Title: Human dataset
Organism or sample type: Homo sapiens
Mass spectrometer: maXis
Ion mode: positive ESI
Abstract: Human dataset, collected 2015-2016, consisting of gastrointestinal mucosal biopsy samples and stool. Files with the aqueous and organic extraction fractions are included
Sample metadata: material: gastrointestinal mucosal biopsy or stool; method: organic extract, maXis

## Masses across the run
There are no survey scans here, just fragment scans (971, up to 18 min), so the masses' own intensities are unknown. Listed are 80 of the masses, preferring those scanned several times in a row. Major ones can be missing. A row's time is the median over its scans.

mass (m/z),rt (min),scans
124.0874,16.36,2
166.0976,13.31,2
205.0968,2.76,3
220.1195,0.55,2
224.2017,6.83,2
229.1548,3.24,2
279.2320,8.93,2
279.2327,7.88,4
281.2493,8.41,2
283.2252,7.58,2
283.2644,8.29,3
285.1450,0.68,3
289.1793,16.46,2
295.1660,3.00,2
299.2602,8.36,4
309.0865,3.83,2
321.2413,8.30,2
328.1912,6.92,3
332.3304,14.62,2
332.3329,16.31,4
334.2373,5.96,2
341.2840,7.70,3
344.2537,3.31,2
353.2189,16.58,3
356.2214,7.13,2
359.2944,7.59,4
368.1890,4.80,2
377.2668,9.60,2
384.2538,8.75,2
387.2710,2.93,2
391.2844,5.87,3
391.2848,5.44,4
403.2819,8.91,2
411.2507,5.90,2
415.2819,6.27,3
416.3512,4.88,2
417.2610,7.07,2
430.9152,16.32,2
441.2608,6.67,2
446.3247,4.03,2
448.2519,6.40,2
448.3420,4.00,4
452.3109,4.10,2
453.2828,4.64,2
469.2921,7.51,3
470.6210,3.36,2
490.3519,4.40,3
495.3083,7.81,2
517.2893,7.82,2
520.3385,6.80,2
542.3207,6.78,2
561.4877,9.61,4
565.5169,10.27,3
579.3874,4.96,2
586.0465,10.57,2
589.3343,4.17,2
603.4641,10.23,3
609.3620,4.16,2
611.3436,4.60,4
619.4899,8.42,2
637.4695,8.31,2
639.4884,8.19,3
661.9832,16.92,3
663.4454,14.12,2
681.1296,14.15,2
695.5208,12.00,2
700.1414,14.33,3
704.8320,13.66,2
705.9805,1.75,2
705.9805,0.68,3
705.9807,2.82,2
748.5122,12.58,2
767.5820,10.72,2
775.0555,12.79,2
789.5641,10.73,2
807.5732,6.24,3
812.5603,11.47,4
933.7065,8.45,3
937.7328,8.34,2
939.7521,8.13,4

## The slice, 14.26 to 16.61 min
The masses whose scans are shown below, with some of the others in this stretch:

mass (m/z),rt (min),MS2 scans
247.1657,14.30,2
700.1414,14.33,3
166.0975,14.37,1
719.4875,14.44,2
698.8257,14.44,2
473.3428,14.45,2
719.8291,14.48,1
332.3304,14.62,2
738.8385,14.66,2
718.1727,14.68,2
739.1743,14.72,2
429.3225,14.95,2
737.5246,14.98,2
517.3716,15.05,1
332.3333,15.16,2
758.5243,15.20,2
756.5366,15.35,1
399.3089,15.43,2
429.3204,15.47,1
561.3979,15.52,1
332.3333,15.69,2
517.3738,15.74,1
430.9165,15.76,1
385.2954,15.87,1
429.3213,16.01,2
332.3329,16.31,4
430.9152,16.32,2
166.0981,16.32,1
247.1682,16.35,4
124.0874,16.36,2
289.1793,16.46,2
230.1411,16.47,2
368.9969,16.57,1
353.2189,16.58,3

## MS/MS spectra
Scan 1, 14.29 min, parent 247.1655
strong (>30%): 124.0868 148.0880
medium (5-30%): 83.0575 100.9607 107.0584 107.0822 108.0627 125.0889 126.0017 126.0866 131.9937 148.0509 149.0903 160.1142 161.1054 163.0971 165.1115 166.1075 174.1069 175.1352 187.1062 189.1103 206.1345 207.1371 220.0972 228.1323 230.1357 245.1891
Best ion formula, uncertain: C11H23N2O4+. (p = 0.66).
Assigned peaks: 107.0822: C3H11N2O2+; 163.0971: C7H15O4+; 165.1115: C7H17O4+; 166.1075: C6H16NO4+; 187.1062: C8H15N2O3+; 189.1103: C9H17O4+

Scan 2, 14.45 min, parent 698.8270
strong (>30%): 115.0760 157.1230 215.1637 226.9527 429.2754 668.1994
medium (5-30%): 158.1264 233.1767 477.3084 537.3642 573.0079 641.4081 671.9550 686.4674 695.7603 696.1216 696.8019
By mass alone: 157.1230 C9H17O2+, 115.0760 C6H11O2+. No confident formula. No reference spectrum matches.

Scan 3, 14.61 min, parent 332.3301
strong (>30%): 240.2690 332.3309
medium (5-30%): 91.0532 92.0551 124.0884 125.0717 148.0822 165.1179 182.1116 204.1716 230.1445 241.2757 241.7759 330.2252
Likely Benzyl-dimethyl-tetradecylammonium, CCCCCCCCCCCCCC[N+](C)(C)Cc1ccccc1 or a close isomer (C23H42N, [M]+). (p = 0.79). Class: Benzene and substituted derivatives. This scan alone may not settle the call.
Assigned peaks: 91.0532: C7H7+; 240.2690: C16H34N+; 332.3309: C23H42N+ (precursor)

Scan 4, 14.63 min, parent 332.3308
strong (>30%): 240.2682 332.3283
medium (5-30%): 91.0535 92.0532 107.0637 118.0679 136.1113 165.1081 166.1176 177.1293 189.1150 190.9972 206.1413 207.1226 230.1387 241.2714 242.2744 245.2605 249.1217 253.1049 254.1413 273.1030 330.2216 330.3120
Likely Benzyl-dimethyl-tetradecylammonium, CCCCCCCCCCCCCC[N+](C)(C)Cc1ccccc1 or a close isomer (C23H42N, [M]+). (p = 0.84). Class: Benzene and substituted derivatives. This scan alone may not settle the call.
Assigned peaks: 91.0535: C7H7+; 136.1113: C9H14N+; 240.2682: C16H34N+; 332.3283: C23H42N+ (precursor)

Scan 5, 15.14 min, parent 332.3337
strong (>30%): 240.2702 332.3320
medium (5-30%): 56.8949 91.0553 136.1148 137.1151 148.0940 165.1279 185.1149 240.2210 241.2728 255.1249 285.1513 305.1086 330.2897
Formula candidates: C23H42N+ 0.13. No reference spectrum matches.

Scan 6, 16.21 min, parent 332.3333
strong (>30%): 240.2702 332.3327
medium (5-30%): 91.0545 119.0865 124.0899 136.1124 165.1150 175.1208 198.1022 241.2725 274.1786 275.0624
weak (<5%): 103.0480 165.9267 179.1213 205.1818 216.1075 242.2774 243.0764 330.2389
[M]+ of C23H42N; a weak lead is Benzyl-dimethyl-tetradecylammonium, CCCCCCCCCCCCCC[N+](C)(C)Cc1ccccc1 or something close to it. This scan alone may not settle the call. (p = 0.53).
Assigned peaks: 91.0545: C7H7+; 119.0865: C9H11+; 136.1124: C9H14N+; 240.2702: C16H34N+; 332.3327: C23H42N+ (precursor)

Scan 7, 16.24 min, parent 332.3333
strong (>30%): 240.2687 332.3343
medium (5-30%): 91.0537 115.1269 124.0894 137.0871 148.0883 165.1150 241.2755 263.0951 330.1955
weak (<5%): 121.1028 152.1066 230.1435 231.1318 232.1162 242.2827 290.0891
Formula candidates: C23H42N+ 0.34. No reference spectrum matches.

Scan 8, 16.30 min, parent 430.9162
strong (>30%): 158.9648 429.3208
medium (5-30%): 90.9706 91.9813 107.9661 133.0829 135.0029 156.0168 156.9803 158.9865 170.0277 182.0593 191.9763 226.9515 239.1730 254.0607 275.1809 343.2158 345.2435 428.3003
Likely salt cluster ion. This scan alone may not settle the call. (p = 0.68)

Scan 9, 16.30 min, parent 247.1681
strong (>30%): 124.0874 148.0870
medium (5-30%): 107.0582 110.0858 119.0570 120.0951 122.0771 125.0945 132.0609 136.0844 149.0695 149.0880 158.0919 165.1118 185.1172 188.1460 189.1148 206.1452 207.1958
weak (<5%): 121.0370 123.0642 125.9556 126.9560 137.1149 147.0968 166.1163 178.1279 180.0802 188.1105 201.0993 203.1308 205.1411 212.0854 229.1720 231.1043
Best ion formula, uncertain: C16H23O2+. This scan alone may not settle the call. (p = 0.84).
Assigned peaks: 125.0945: C8H13O+

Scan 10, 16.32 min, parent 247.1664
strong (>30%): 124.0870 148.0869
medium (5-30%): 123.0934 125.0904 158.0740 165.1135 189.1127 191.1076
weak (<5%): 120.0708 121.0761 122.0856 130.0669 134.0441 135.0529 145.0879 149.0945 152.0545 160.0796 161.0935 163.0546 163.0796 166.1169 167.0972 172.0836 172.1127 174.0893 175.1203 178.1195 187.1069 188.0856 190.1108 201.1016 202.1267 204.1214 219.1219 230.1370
Best ion formula, uncertain: C12H19N6+. The call may need more than this one scan. (p = 0.69).
Assigned peaks: 124.0870: C6H10N3+; 148.0869: C8H10N3+; 165.1135: C8H13N4+; 189.1127: C10H13N4+

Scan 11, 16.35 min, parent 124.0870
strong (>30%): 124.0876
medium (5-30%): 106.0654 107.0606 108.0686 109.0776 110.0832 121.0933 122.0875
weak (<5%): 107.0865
C6H10N3+; most likely C6H9N3 as [M+H]+. No structure assigned.

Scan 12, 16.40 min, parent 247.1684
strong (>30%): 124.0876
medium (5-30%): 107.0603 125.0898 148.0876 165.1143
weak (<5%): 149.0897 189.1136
Best ion formula, uncertain: C12H19N6+. (p = 0.74).
Assigned peaks: 107.0603: C6H7N2+; 124.0876: C6H10N3+; 148.0876: C8H10N3+; 165.1143: C8H13N4+; 189.1136: C10H13N4+

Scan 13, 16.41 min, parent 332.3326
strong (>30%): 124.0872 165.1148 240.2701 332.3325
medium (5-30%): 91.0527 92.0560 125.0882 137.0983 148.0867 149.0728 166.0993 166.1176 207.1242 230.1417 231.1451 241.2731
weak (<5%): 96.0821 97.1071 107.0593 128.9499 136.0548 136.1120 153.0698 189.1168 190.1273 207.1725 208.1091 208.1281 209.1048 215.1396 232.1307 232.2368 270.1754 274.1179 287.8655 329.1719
[M]+ of C23H42N; a weak lead is Benzyl-dimethyl-tetradecylammonium, CCCCCCCCCCCCCC[N+](C)(C)Cc1ccccc1 or something close to it.

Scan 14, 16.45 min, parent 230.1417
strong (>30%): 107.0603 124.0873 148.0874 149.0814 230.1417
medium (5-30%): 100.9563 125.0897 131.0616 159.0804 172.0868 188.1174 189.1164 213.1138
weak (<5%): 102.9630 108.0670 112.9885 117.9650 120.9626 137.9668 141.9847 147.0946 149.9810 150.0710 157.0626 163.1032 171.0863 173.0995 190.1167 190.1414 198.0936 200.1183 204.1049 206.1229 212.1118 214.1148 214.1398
The ion is C12H16N5+. (p = 1.00). Class: Diazines.
Assigned peaks: 107.0603: C6H7N2+; 124.0873: C6H10N3+; 148.0874: C8H10N3+; 149.0814: C7H9N4+; 172.0868: C10H10N3+; 188.1174: C11H14N3+; 213.1138: C12H13N4+; 230.1417: C12H16N5+ (precursor)

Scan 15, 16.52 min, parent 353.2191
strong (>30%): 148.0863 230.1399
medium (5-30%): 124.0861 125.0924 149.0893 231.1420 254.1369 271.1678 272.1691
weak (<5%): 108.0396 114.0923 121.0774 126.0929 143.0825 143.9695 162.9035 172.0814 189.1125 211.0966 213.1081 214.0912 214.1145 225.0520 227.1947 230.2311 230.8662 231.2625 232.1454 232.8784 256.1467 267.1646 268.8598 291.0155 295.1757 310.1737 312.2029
Best ion formula, uncertain: C18H25N8+. (p = 0.52).
Assigned peaks: 124.0861: C6H10N3+; 148.0863: C8H10N3+; 230.1399: C12H16N5+; 271.1678: C14H19N6+

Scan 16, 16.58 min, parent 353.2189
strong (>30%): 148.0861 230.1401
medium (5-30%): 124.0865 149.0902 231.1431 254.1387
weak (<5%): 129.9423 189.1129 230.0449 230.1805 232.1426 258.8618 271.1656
Formula candidates: C17H29N4O4+ 0.17. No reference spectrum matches.

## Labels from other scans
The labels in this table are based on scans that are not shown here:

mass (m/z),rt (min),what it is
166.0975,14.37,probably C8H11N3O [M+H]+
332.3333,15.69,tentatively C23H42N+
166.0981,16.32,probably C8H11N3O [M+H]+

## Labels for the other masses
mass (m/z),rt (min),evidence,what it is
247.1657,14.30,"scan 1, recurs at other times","tentatively C11H23N2O4+ (perhaps background, or a peak's tail)"
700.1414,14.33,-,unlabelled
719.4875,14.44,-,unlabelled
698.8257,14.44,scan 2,unlabelled
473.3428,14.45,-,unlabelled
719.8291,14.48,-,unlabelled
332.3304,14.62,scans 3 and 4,"likely Benzyl-dimethyl-tetradecylammonium or an isomer, C23H42N [M]+, usually a lab contaminant"
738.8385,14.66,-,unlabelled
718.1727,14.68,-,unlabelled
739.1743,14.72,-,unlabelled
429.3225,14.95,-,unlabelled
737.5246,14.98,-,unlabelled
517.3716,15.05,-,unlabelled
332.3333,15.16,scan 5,unlabelled
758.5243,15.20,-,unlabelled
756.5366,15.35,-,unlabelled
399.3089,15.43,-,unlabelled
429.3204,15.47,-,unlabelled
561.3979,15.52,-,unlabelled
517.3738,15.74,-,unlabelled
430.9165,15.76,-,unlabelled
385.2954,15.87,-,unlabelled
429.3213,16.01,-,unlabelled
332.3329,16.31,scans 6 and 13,"tentatively Benzyl-dimethyl-tetradecylammonium or an isomer, C23H42N [M]+, usually a lab contaminant"
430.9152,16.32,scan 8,probably a salt cluster ion
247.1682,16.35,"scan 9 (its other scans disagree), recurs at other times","tentatively C16H23O2+ (perhaps background, or a peak's tail)"
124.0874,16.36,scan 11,probably C6H9N3 [M+H]+
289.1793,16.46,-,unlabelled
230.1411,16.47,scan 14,C12H16N5+
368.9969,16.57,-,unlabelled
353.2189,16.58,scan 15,tentatively C18H25N8+